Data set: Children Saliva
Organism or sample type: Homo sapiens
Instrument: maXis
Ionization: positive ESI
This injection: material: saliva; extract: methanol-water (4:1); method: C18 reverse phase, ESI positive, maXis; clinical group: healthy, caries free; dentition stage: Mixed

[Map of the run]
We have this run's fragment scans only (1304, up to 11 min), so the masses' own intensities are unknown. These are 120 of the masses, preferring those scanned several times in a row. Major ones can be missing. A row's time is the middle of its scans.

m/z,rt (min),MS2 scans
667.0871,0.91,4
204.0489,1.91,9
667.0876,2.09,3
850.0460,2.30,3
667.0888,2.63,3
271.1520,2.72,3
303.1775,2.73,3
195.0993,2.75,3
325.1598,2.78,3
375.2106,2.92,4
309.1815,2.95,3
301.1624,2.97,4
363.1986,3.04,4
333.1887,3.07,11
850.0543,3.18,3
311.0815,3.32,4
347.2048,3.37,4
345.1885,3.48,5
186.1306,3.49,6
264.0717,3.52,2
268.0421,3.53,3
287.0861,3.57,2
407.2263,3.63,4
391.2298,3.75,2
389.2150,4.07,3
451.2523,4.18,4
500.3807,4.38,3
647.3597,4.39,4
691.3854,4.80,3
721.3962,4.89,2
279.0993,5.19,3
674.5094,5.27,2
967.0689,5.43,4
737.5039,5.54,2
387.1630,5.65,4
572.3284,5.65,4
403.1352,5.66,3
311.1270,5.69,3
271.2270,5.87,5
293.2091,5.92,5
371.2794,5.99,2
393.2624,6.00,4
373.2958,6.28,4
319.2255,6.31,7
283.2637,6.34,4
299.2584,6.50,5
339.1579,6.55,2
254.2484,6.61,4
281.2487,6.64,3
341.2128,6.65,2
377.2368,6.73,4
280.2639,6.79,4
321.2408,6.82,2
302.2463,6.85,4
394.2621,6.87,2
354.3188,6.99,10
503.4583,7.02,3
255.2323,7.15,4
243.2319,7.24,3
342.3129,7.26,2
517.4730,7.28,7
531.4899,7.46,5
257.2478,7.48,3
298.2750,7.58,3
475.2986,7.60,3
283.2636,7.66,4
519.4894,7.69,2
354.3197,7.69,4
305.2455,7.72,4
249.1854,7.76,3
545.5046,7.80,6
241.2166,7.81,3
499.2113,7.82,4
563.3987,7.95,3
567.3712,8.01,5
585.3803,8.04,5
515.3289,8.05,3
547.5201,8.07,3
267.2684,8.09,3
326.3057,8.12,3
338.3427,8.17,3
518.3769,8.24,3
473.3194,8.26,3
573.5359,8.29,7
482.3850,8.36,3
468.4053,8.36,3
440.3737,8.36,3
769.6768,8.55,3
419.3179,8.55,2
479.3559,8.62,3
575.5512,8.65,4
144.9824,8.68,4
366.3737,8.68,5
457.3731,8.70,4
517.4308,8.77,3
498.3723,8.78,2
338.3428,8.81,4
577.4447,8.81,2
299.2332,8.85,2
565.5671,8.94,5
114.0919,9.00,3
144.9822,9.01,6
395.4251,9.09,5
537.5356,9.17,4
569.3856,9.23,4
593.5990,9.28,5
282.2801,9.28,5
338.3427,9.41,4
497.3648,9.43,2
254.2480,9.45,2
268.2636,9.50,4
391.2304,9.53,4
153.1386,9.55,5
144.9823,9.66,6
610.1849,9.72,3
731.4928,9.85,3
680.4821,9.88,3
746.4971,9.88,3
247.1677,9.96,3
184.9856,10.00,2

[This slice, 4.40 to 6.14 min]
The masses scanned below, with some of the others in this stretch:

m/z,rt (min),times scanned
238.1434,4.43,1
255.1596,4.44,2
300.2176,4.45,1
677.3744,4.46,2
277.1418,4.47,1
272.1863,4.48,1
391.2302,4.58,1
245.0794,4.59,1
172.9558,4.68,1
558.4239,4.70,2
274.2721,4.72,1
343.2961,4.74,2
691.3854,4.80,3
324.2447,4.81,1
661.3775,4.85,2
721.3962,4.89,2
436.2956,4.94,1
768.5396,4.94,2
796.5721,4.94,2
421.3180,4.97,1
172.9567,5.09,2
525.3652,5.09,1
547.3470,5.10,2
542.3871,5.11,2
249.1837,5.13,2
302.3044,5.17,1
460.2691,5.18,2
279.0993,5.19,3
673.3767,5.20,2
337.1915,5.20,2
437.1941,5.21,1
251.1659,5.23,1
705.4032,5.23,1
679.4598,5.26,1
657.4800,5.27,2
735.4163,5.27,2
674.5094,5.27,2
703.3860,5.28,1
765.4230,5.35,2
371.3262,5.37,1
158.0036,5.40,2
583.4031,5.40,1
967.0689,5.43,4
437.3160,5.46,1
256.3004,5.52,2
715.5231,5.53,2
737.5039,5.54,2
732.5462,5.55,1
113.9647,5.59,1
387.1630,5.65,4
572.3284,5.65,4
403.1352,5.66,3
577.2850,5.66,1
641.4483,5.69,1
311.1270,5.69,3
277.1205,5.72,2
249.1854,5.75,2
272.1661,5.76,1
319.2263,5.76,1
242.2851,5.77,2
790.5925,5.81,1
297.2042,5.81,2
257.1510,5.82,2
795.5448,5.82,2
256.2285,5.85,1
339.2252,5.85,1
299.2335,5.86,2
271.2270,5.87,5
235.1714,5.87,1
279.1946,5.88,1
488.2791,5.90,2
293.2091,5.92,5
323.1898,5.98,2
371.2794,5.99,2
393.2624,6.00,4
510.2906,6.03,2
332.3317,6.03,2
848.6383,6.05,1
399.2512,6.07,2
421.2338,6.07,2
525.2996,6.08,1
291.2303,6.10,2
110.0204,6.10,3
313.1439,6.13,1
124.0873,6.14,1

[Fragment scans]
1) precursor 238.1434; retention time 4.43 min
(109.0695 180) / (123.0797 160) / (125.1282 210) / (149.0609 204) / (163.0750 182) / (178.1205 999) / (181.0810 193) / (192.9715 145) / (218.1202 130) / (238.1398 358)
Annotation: Tentative composition C13H20NO3+. A better scan would help confirm this. Much of the strong signal is not assigned to this ion.

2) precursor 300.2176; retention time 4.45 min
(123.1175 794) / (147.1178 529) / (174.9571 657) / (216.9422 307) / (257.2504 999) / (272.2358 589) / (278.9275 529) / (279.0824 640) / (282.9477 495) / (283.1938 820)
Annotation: Low-mass fragments fit 123.1175 C9H15+.

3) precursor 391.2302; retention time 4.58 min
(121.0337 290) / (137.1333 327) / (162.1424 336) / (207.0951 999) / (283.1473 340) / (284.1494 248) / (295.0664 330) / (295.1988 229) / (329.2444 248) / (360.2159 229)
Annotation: [M+H]+ of C15H30N6O6; best candidate, uncertain: Hexa(methoxymethyl)melamine, COCN(COC)c1nc(N(COC)COC)nc(N(COC)COC)n1.

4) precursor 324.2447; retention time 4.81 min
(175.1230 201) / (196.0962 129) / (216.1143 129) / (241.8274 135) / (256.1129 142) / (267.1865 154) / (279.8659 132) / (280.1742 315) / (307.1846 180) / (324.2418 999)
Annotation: Peaks explained: 267.1865 C18H23N2+, 175.1230 C11H15N2+. Tentative composition C21H30N3+.

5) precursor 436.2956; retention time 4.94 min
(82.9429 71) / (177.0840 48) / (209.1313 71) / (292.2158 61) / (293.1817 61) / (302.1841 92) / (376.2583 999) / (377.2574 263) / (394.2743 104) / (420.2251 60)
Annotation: Tentative composition C27H38N3O2+. Much of the strong signal is not assigned to this ion.

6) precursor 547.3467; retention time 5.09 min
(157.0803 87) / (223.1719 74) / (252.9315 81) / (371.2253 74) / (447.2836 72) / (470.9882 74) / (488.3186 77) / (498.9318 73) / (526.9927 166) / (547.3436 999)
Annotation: Tentative composition C26H52NaO10+. Another ion of the same compound would help confirm this.

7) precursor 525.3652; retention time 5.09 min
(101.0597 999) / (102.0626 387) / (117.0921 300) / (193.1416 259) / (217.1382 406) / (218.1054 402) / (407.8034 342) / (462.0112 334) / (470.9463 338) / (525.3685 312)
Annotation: Tentative composition C26H53O10+. A better scan would help confirm this. Much of the strong signal is not assigned to this ion.

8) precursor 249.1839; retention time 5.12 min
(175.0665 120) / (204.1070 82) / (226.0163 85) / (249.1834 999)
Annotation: Tentative composition C16H25O2+. A better scan would help confirm this.

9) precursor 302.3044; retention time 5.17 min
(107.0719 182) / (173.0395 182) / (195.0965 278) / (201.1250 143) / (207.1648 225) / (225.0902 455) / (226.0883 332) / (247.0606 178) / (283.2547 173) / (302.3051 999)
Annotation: Tentative composition C18H40NO2+. A better scan would help confirm this. Much of the strong signal is not assigned to this ion.

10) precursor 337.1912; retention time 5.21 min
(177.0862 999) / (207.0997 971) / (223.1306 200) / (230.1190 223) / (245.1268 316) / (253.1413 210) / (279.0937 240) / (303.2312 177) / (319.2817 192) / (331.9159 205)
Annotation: Fragments: 245.1268 C14H17N2O2+, 230.1190 C14H16NO2+. Tentative composition C21H25N2O2+. Much of the strong signal is not assigned to this ion.

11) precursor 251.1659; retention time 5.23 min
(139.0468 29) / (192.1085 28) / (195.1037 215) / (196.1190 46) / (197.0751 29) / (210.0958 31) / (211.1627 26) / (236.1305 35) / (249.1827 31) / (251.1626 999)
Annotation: Tentative composition C15H23O3+. A better scan would help confirm this.

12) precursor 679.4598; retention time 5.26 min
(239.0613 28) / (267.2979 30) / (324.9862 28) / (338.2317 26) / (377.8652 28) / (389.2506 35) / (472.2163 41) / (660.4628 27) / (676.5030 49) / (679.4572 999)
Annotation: Tentative composition C33H68NaO12+. Another ion of the same compound would help confirm this.

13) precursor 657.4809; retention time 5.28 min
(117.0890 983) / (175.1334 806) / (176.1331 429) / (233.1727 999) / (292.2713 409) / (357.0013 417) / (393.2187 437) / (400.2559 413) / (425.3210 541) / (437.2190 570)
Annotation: Tentative composition C33H69O12+. A better scan would help confirm this. Much of the strong signal is not assigned to this ion.

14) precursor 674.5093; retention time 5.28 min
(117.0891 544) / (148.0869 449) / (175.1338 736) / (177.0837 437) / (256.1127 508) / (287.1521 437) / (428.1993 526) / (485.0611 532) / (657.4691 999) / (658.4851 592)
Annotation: Tentative composition C33H72NO12+. Another ion of the same compound would help confirm this.

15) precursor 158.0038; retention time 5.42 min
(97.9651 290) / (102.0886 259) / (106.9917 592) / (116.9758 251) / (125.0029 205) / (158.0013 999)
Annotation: Reads as calcium adduct ion (CaC8H6O+).

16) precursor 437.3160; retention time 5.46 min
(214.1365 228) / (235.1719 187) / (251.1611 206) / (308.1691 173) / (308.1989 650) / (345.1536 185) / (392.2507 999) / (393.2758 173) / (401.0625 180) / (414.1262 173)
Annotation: Assigned product ions: 393.2758 C27H37O2+, 308.1989 C21H26NO+. Tentative composition C28H41N2O2+. Much of the strong signal is not assigned to this ion.

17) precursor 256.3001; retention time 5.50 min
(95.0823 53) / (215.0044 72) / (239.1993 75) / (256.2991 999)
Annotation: Tentative composition C17H38N+.

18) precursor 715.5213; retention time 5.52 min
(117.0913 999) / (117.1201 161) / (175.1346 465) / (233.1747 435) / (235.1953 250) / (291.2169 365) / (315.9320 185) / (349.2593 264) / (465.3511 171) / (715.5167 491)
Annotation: Assigned ions: 349.2593 C18H37O6+, 291.2169 C15H31O5+, 233.1747 C12H25O4+, 117.0913 C6H13O2+. Likely PPG (12), CC(O)COC(C)COC(C)COC(C)COC(C)COC(C)COC(C)COC(C)COC(C)COC(C)COC(C)COC(C)CO (C36H74O13, [M+H]+).

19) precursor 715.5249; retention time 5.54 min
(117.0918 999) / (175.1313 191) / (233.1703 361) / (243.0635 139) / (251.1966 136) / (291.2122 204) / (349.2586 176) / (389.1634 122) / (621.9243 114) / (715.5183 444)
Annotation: [M+H]+ of C36H74O13; best candidate, uncertain: PPG (12), CC(O)COC(C)COC(C)COC(C)COC(C)COC(C)COC(C)COC(C)COC(C)COC(C)COC(C)COC(C)CO. A better scan would help confirm this.
Ranked candidates for C36H74O13 [M+H]+: PPG (12), CC(O)COC(C)COC(C)COC(C)COC(C)COC(C)COC(C)COC(C)COC(C)COC(C)COC(C)COC(C)CO 0.66; something else 0.34

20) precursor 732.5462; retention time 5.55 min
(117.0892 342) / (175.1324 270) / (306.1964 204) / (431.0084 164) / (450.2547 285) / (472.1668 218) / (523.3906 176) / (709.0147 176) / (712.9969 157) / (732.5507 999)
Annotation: Tentative composition C36H78NO13+. Another ion of the same compound would help confirm this.

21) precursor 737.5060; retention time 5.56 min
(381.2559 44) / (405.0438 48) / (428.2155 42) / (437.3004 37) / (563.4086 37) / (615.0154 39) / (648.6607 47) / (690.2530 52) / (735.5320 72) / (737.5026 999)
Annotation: Appears at about the same time as scan 18, and together they fit one molecule, C36H74O13, as [M+H]+ there and [M+Na]+ here. So this ion is probably C36H74NaO13+.

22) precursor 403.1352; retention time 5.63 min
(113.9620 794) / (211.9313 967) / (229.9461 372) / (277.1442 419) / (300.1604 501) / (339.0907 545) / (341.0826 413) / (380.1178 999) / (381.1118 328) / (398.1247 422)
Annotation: Unassigned.

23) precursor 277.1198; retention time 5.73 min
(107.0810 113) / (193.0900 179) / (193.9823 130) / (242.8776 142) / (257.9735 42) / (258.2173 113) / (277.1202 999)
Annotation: Tentative composition C17H18NaO2+. Another ion of the same compound would help confirm this.

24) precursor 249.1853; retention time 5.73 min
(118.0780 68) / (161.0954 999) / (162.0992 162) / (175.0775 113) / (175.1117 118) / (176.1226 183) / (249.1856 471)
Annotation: Fragments: 175.1117 C12H15O+, 161.0954 C11H13O+. Ion C16H25O2+, likely [M+H]+ of C16H24O2; structure open.

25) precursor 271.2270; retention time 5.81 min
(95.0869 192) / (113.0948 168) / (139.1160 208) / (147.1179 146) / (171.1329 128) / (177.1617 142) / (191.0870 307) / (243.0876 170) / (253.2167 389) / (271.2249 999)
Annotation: Tentative composition C16H31O3+. A better scan would help confirm this.

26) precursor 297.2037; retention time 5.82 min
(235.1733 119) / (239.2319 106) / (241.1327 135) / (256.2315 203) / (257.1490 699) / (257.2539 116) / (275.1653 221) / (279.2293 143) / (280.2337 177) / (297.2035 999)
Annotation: Ion formula C15H30NaO4+; adduct and structure open. Another ion of the same compound would help confirm this. Much of the strong signal is not assigned to this ion.

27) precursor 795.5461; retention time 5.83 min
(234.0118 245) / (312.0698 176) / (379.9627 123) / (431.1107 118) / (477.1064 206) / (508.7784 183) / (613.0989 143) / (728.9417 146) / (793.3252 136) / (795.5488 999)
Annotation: Tentative composition C39H80NaO14+. Another ion of the same compound would help confirm this.

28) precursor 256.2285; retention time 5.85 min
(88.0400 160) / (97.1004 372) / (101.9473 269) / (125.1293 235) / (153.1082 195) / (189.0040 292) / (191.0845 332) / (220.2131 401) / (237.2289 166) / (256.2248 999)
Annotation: Low-mass fragments fit 88.0400 C3H6NO2+.

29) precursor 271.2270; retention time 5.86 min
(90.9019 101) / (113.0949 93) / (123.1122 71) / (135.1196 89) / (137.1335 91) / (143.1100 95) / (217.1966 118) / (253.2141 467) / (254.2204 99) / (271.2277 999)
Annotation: Tentative composition C16H31O3+. A better scan would help confirm this.

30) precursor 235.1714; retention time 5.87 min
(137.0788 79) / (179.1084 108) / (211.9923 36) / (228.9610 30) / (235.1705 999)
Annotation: Tentative composition C15H23O2+. A better scan would help confirm this.

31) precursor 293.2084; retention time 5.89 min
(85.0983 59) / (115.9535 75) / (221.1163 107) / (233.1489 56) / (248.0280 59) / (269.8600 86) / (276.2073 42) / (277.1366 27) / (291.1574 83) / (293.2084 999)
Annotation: Tentative composition C16H30NaO3+. Another ion of the same compound would help confirm this.

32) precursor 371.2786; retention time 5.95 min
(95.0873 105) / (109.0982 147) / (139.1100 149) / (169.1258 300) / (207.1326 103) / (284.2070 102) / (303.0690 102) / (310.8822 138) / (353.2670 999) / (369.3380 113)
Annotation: Tentative composition C21H39O5+.

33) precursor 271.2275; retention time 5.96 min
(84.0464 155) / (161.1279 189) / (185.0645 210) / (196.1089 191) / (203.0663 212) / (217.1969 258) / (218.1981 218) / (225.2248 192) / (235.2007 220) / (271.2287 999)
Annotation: Tentative composition C16H31O3+. Much of the strong signal is not assigned to this ion.

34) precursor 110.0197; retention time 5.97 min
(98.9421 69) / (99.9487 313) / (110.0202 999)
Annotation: Reads as inorganic or metal-containing ion. A better scan would help confirm this.

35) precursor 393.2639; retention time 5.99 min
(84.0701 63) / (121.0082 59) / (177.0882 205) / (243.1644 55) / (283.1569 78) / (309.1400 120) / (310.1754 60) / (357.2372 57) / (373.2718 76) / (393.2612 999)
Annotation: Tentative composition C21H38NaO5+. Another ion of the same compound would help confirm this.

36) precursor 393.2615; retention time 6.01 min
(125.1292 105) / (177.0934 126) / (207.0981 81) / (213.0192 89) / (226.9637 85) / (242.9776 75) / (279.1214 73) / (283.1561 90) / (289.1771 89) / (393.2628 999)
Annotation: Tentative composition C21H38NaO5+. Another ion of the same compound would help confirm this.

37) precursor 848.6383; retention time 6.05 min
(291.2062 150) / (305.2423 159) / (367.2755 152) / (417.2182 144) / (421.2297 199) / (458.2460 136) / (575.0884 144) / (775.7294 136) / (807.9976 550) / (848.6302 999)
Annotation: Tentative composition C42H90NO15+. Another ion of the same compound would help confirm this.

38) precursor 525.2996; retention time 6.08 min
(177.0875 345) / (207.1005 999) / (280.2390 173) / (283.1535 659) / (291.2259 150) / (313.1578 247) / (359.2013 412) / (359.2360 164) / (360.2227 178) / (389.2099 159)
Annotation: Candidate ion formulas, none certain: C27H45N2O6S+ 0.18.

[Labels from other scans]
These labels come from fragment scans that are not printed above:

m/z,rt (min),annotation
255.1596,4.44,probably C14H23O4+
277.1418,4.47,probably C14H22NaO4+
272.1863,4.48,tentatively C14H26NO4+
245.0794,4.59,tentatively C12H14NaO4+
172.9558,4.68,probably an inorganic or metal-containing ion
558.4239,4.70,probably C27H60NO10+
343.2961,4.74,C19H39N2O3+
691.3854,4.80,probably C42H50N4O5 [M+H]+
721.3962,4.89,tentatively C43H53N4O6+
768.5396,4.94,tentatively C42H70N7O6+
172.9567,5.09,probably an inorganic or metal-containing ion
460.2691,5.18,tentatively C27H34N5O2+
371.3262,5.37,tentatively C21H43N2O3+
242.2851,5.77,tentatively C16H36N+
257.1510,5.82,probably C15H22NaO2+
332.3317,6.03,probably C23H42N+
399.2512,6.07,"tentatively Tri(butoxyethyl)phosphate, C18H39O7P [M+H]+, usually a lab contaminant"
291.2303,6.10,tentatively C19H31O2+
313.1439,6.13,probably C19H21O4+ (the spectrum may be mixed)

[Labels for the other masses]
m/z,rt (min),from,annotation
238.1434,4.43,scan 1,tentatively C13H20NO3+ (the spectrum may be mixed)
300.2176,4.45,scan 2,unknown
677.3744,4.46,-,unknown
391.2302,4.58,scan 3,"tentatively Hexa(methoxymethyl)melamine, C15H30N6O6 [M+H]+, usually a lab contaminant"
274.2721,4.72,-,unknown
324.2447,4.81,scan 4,tentatively C21H30N3+
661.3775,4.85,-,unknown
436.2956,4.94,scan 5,tentatively C27H38N3O2+ (the spectrum may be mixed)
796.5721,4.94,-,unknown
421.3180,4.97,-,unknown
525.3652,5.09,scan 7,tentatively C26H53O10+ (the spectrum may be mixed)
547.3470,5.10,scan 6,tentatively C26H52NaO10+
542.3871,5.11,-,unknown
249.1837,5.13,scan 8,tentatively C16H25O2+
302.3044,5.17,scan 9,tentatively C18H40NO2+ (the spectrum may be mixed)
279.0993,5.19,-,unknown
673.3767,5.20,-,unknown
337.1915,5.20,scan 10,tentatively C21H25N2O2+ (the spectrum may be mixed)
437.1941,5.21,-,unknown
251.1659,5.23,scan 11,tentatively C15H23O3+
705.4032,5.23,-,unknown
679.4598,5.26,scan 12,tentatively C33H68NaO12+
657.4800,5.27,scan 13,tentatively C33H69O12+ (the spectrum may be mixed)
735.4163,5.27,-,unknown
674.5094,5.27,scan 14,tentatively C33H72NO12+
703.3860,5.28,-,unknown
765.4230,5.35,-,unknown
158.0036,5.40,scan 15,probably a calcium adduct ion
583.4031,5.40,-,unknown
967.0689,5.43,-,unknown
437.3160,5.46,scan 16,tentatively C28H41N2O2+ (the spectrum may be mixed)
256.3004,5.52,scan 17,tentatively C17H38N+
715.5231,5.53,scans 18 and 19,"likely PPG (12), C36H74O13 [M+H]+, usually a lab contaminant"
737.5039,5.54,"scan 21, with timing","probably [M+Na]+ of the molecule that gives 715.5231 (likely PPG (12)), usually a lab contaminant"
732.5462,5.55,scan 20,tentatively C36H78NO13+
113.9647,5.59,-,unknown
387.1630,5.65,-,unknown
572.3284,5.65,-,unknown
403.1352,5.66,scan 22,unknown
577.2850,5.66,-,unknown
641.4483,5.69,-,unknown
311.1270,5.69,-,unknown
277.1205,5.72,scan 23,tentatively C17H18NaO2+
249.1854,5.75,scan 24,probably C16H24O2 [M+H]+
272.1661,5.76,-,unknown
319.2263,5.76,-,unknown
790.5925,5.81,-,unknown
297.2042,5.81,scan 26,probably C15H30NaO4+ (the spectrum may be mixed)
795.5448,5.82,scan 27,tentatively C39H80NaO14+
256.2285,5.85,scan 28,unknown
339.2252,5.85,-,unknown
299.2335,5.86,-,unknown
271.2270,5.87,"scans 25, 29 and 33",tentatively C16H31O3+
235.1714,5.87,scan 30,tentatively C15H23O2+
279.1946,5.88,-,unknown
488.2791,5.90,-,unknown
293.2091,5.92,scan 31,tentatively C16H30NaO3+
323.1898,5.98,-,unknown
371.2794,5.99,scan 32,tentatively C21H39O5+
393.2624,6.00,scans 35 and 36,tentatively C21H38NaO5+
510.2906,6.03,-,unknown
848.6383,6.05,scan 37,tentatively C42H90NO15+
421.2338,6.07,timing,"probably [M+Na]+ of the molecule that gives 399.2512 (tentatively Tri(butoxyethyl)phosphate), usually a lab contaminant"
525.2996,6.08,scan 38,unknown
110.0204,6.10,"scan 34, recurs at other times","probably an inorganic or metal-containing ion (perhaps background, or a peak's tail)"
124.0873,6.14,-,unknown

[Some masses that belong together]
- At 5.53 min, 2 masses probably come from one molecule, likely PPG (12) (C36H74O13), usually a lab contaminant: 715.5231 [M+H]+ and 737.5039 [M+Na]+.
- At 6.07 min, 2 masses probably come from one molecule, tentatively Tri(butoxyethyl)phosphate (C18H39O7P), usually a lab contaminant: 399.2512 [M+H]+ and 421.2338 [M+Na]+.